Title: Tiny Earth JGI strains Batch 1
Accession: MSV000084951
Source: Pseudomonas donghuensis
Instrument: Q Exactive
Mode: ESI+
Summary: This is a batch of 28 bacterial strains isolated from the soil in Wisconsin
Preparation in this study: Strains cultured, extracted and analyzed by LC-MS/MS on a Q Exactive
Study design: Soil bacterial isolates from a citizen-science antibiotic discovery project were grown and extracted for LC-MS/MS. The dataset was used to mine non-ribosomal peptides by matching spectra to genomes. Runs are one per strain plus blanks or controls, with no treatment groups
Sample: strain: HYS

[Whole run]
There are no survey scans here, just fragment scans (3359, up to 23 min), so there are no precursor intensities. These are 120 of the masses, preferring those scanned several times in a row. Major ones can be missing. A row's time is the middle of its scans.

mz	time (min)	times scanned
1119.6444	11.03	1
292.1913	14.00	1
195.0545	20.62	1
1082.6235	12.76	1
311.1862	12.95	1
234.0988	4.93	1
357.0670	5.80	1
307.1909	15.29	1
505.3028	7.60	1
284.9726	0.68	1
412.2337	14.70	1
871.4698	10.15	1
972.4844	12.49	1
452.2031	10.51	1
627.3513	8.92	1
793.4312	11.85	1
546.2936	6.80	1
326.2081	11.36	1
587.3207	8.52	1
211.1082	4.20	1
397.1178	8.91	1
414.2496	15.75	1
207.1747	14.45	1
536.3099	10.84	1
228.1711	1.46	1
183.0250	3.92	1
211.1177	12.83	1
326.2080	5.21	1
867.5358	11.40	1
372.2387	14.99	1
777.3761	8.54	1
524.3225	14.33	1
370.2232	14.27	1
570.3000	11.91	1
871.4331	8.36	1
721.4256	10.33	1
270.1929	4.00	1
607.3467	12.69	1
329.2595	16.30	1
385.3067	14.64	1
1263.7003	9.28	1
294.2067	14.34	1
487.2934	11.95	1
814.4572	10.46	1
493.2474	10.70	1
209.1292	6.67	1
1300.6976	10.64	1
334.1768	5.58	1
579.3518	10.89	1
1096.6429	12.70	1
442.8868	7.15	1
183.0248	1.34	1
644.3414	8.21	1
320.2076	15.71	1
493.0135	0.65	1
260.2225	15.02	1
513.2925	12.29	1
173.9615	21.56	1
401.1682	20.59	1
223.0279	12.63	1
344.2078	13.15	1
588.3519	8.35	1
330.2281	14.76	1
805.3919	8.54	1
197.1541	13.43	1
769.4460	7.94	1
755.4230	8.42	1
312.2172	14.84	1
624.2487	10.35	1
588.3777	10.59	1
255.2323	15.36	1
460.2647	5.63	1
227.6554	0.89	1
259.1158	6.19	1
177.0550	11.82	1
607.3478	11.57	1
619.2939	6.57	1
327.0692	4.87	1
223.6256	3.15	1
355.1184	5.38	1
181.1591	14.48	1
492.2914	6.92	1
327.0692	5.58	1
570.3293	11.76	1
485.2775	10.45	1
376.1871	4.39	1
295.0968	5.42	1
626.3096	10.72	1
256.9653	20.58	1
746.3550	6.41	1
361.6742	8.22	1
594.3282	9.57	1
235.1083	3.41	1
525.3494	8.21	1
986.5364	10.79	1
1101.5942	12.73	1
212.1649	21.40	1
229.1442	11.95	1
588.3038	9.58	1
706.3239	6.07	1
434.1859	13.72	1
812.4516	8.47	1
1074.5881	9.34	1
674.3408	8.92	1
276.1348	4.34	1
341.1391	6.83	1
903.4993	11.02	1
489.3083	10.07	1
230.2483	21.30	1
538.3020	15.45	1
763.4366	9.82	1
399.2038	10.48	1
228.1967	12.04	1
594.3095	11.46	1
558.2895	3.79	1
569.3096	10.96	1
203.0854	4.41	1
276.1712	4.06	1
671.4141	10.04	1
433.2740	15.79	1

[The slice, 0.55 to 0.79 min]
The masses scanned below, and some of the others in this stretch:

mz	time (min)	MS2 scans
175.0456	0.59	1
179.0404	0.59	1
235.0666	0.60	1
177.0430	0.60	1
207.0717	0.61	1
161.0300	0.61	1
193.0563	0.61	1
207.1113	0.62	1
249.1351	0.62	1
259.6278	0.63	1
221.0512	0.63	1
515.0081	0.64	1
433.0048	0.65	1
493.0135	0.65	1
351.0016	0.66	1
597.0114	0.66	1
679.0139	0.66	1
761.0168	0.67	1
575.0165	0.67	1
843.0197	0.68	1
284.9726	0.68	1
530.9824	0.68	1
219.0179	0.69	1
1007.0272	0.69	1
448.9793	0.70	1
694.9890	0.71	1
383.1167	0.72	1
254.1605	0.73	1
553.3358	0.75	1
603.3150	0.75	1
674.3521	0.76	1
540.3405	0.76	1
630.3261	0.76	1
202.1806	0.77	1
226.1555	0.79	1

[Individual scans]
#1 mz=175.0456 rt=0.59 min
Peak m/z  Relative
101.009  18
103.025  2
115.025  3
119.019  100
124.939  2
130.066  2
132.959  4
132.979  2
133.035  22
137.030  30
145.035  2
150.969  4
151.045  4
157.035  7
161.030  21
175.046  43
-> Reads as inorganic or metal-containing ion. This scan alone may not settle the call. Confidence 0.78.

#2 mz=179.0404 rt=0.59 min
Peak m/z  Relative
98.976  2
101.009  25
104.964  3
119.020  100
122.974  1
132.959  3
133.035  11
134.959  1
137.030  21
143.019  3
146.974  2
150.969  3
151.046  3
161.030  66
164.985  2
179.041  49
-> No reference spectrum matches. Formula: undetermined. Precursor loses H2O to 161.030, C2H2O to 137.030, CH2O2 to 133.035, C2H4O2 to 119.020.

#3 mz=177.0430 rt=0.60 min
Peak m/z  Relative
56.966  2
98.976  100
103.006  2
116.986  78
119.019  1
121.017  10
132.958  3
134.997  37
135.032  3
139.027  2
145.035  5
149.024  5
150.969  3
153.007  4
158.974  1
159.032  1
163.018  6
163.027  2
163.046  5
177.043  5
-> Likely calcium adduct ion: CaC5H13O4+. Confidence 0.96.

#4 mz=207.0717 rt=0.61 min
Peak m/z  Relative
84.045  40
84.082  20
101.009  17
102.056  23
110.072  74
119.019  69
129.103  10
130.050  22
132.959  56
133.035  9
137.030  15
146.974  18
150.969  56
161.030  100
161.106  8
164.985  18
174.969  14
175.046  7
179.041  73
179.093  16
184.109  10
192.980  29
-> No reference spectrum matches. Formula: undetermined. Precursor loses C2H4 to 179.041, C2H6O to 161.030.

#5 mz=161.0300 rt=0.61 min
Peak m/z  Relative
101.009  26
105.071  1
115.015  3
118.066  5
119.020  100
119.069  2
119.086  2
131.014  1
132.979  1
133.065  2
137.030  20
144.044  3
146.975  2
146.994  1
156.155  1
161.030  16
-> Likely magnesium adduct ion: MgC4H9O5+. Confidence 0.83.

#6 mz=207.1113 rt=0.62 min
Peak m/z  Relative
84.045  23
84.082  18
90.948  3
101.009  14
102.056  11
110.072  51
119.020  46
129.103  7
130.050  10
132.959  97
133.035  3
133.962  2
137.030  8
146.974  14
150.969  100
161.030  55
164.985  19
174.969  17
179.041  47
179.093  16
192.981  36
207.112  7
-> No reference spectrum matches. Formula: undetermined. By mass alone: 129.103 C6H13N2O+.

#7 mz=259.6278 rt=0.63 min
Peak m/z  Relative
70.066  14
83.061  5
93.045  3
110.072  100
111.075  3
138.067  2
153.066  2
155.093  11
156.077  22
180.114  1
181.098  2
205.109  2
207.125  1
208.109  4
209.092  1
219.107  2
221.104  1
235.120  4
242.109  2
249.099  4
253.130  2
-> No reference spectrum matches. Formula: undetermined.

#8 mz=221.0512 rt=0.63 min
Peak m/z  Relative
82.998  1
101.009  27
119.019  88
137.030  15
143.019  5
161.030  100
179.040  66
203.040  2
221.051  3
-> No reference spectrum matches. Formula: undetermined. Precursor loses C2H2O to 179.040, C2H4O2 to 161.030.

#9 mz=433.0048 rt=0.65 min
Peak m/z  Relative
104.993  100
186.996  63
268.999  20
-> Likely salt cluster ion: C10H15O10Na6+. Confidence 0.87.

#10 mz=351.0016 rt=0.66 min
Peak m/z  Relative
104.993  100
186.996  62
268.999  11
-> Likely salt cluster ion: C8H12O8Na5+. Confidence 0.97.

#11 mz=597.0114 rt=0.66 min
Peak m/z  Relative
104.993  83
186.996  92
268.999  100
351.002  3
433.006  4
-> Likely salt cluster ion: C14H21O14Na8+. Confidence 0.94.

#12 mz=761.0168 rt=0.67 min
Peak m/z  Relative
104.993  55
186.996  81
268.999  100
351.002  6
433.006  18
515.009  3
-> Likely salt cluster ion: C18H27O18Na10+. Confidence 0.85.

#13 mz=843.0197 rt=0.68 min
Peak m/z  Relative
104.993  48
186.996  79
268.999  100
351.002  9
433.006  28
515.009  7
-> Likely salt cluster ion: C20H30O20Na11+. Confidence 0.67.

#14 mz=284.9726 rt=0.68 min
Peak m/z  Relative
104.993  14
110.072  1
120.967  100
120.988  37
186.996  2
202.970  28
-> Reads as inorganic or metal-containing ion. Confidence 0.80.

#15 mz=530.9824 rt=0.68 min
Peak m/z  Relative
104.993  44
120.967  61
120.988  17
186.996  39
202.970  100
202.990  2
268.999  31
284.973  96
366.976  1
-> Reads as inorganic or metal-containing ion. Confidence 0.80.

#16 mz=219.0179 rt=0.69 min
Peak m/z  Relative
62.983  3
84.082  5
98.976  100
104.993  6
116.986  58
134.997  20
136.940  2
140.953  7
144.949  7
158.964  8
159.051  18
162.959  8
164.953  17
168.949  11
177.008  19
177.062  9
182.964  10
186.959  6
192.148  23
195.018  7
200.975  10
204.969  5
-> Reads as inorganic or metal-containing ion. Confidence 0.80.

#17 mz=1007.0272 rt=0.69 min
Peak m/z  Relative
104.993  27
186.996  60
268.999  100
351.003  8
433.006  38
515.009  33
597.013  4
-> Likely salt cluster ion: C24H36O24Na13+. Confidence 0.54.

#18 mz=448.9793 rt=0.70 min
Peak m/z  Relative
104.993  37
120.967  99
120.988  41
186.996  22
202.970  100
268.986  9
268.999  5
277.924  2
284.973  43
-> Reads as inorganic or metal-containing ion. Confidence 0.80.

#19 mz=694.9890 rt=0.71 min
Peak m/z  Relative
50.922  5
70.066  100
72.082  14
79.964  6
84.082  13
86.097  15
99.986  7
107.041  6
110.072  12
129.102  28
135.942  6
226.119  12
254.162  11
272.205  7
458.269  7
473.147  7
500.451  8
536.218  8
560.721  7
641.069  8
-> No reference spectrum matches. Formula: undetermined. By mass alone: 129.102 C6H13N2O+, 110.072 C5H8N3+, 86.097 C5H12N+, 84.082 C5H10N+. Possible markers: 86.097 (leucine or isoleucine immonium).

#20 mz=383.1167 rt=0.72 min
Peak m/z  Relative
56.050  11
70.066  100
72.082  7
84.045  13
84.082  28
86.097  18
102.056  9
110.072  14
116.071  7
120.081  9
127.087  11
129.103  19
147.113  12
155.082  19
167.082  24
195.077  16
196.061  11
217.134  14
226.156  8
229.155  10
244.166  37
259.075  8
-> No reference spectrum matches. Formula: undetermined. By mass alone: 167.082 C8H11N2O2+, 155.082 C7H11N2O2+, 147.113 C6H15N2O2+, 129.103 C6H13N2O+, 127.087 C6H11N2O+, 120.081 C8H10N+, 116.071 C5H10NO2+, 110.072 C5H8N3+, 102.056 C4H8NO2+, 86.097 C5H12N+, 84.082 C5H10N+, 84.045 C4H6NO+. Possible markers: 86.097 (leucine or isoleucine immonium), 84.082 (lysine or pipecolate immonium).

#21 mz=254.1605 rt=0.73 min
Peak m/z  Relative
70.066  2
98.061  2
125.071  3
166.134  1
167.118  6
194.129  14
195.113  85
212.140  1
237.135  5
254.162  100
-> [M+H]+ of C11H19N5O2; a weak lead is Verpacamide A, NC(N)=NCCCC1NC(=O)C2CCCN2C1=O or something close to it. Confidence 0.60. Likely class: Carboxylic acids and derivatives.
Peaks: m/z 167.118 C9H15N2O+ loss of C2H5N3O; m/z 194.129 C10H16N3O+ loss of CH4N2O; m/z 195.113 C10H15N2O2+ loss of CH5N3; m/z 237.135 C11H17N4O2+ loss of NH3; m/z 254.162 precursor

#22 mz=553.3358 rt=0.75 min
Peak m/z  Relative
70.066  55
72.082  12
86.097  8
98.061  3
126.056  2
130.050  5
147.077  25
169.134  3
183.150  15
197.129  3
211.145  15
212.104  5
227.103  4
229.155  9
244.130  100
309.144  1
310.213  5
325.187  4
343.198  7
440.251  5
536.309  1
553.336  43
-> [M+H]+ of C26H44N6O7; a weak lead is CC(C)CC(N)C(=O)N1CCCC1C(=O)NC(C(=O)N1CCCC1C(=O)NC(CCC(N)=O)C(=O)O)C(C)C or something close to it. Confidence 0.52.
Peaks: m/z 70.066 C4H8N+; m/z 72.082 C4H10N+; m/z 86.097 C5H12N+; m/z 130.050 C5H8NO3+; m/z 147.077 C5H11N2O3+; m/z 183.150 C10H19N2O+; m/z 211.145 C11H19N2O2+; m/z 212.104 C9H14N3O3+; m/z 227.103 C10H15N2O4+; m/z 229.155 C11H21N2O3+; m/z 244.130 C10H18N3O4+; m/z 310.213 C16H28N3O3+; m/z 325.187 C15H25N4O4+; m/z 343.198 C15H27N4O5+; m/z 440.251 C20H34N5O6+; m/z 553.336 precursor
Chance of each structure for C26H44N6O7 [M+H]+: CC(C)CC(N)C(=O)N1CCCC1C(=O)NC(C(=O)N1CCCC1C(=O)NC(CCC(N)=O)C(=O)O)C(C)C 0.33; not listed 0.67

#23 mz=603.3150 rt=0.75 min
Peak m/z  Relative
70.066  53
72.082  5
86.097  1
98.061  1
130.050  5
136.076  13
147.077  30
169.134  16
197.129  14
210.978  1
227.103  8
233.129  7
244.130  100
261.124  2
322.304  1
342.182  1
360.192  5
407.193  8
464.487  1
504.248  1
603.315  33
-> [M+H]+ of C29H42N6O8; a weak lead is CC(C)C(N)C(=O)N1CCCC1C(=O)NC(Cc1ccc(O)cc1)C(=O)N1CCCC1C(=O)NC(CCC(N)=O)C(=O)O or something close to it. Confidence 0.53. Likely class: Polypeptides.
Peaks: m/z 70.066 C4H8N+; m/z 72.082 C4H10N+; m/z 130.050 C5H8NO3+; m/z 136.076 C8H10NO+; m/z 147.077 C5H11N2O3+; m/z 169.134 C9H17N2O+; m/z 197.129 C10H17N2O2+; m/z 227.103 C10H15N2O4+; m/z 233.129 C13H17N2O2+; m/z 244.130 C10H18N3O4+; m/z 407.193 C19H27N4O6+; m/z 603.315 precursor
Chance of each structure for C29H42N6O8 [M+H]+: CC(C)C(N)C(=O)N1CCCC1C(=O)NC(Cc1ccc(O)cc1)C(=O)N1CCCC1C(=O)NC(CCC(N)=O)C(=O)O 0.46; not listed 0.54

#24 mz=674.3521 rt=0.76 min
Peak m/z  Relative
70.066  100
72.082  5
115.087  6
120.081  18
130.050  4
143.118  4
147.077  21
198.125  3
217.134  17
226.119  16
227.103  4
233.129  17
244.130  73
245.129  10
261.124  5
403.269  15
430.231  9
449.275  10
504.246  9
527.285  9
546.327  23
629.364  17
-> [M+H]+ of C32H47N7O9; a weak lead is CC(N)C(=O)NC(C(=O)N1CCCC1C(=O)NC(Cc1ccc(O)cc1)C(=O)N1CCCC1C(=O)NC(CCC(N)=O)C(=O)O)C(C)C or something close to it. Confidence 0.51. Likely class: Carboxylic acids and derivatives.
Peaks: m/z 70.066 C4H8N+; m/z 72.082 C4H10N+; m/z 115.087 C5H11N2O+; m/z 120.081 C8H10N+; m/z 130.050 C5H8NO3+; m/z 147.077 C5H11N2O3+; m/z 217.134 C13H17N2O+; m/z 226.119 C10H16N3O3+; m/z 227.103 C10H15N2O4+; m/z 233.129 C13H17N2O2+; m/z 244.130 C10H18N3O4+; m/z 245.129 C14H17N2O2+; m/z 261.124 C14H17N2O3+; m/z 430.231 C18H32N5O7+; m/z 504.246 C24H34N5O7+; m/z 527.285 C23H39N6O8+
Chance of each structure for C32H47N7O9 [M+H]+: CC(N)C(=O)NC(C(=O)N1CCCC1C(=O)NC(Cc1ccc(O)cc1)C(=O)N1CCCC1C(=O)NC(CCC(N)=O)C(=O)O)C(C)C 0.32; not listed 0.68

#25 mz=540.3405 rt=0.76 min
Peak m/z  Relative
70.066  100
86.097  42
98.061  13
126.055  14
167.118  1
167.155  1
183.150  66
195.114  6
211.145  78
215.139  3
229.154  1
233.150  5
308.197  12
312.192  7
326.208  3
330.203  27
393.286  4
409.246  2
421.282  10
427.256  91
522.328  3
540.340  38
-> [M+H]+ of C26H45N5O7; a weak lead is CCC(C)C(N)C(=O)N1CCCC1C(=O)N1CCCC1C(=O)NC(CC(C)C)C(=O)NC(C(=O)O)C(C)O or something close to it. Confidence 0.52. Likely class: Polypeptides.
Peaks: m/z 70.066 C4H8N+; m/z 86.097 C5H12N+; m/z 98.061 C5H8NO+; m/z 126.055 C6H8NO2+; m/z 183.150 C10H19N2O+; m/z 195.114 C10H15N2O2+; m/z 211.145 C11H19N2O2+; m/z 233.150 C10H21N2O4+; m/z 308.197 C16H26N3O3+; m/z 312.192 C15H26N3O4+; m/z 330.203 C15H28N3O5+; m/z 421.282 C22H37N4O4+; m/z 427.256 C20H35N4O6+; m/z 540.340 precursor
Chance of each structure for C26H45N5O7 [M+H]+: CCC(C)C(N)C(=O)N1CCCC1C(=O)N1CCCC1C(=O)NC(CC(C)C)C(=O)NC(C(=O)O)C(C)O 0.28; CCC(C)C(N)C(=O)N1CCCC1C(=O)N1CCCC1C(=O)NC(C(=O)NC(C(=O)O)C(C)O)C(C)CC (in silico) 0.03; CC(C)CC(N)C(=O)N1CCCC1C(=O)N1CCCC1C(=O)NC(CC(C)C)C(=O)NC(C(=O)O)C(C)O (in silico) 0.03; not listed 0.66

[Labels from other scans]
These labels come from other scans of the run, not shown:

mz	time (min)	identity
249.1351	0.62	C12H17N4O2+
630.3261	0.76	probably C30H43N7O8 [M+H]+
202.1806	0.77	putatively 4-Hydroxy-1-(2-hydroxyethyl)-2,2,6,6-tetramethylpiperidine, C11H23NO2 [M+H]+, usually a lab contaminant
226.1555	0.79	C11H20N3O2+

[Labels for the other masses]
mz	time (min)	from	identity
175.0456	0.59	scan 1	probably an inorganic or metal-containing ion
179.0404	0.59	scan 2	not assigned
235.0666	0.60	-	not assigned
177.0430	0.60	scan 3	probably a calcium adduct ion
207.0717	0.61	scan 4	not assigned
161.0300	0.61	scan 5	probably a magnesium adduct ion
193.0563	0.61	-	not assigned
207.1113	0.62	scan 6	not assigned
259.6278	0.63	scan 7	not assigned
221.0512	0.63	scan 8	not assigned
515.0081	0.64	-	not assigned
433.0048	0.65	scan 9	probably a salt cluster ion
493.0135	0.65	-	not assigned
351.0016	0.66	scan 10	probably a salt cluster ion
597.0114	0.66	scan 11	probably a salt cluster ion
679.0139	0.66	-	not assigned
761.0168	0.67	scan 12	probably a salt cluster ion
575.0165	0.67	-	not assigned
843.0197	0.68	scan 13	probably a salt cluster ion
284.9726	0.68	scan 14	probably an inorganic or metal-containing ion
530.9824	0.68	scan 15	probably an inorganic or metal-containing ion
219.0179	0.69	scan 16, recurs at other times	probably an inorganic or metal-containing ion (perhaps background, or a peak's tail)
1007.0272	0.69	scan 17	probably a salt cluster ion
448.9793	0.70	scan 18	probably an inorganic or metal-containing ion
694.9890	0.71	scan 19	not assigned
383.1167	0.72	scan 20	not assigned
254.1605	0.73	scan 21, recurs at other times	tentatively Verpacamide A or an isomer, C11H19N5O2 [M+H]+ (perhaps background, or a peak's tail)
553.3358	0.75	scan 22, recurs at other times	tentatively CC(C)CC(N)C(=O)N1CCCC1C(=O)NC(C(=O)N1CCCC1C(=O)NC(CCC(N)=O)C(=O)O)C(C)C or an isomer, C26H44N6O7 [M+H]+ (perhaps background, or a peak's tail)
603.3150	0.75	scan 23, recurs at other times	tentatively CC(C)C(N)C(=O)N1CCCC1C(=O)NC(Cc1ccc(O)cc1)C(=O)N1CCCC1C(=O)NC(CCC(N)=O)C(=O)O or an isomer, C29H42N6O8 [M+H]+ (perhaps background, or a peak's tail)
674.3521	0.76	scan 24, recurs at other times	tentatively CC(N)C(=O)NC(C(=O)N1CCCC1C(=O)NC(Cc1ccc(O)cc1)C(=O)N1CCCC1C(=O)NC(CCC(N)=O)C(=O)O)C(C)C or an isomer, C32H47N7O9 [M+H]+ (perhaps background, or a peak's tail)
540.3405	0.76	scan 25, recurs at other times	tentatively CCC(C)C(N)C(=O)N1CCCC1C(=O)N1CCCC1C(=O)NC(CC(C)C)C(=O)NC(C(=O)O)C(C)O or an isomer, C26H45N5O7 [M+H]+ (perhaps background, or a peak's tail)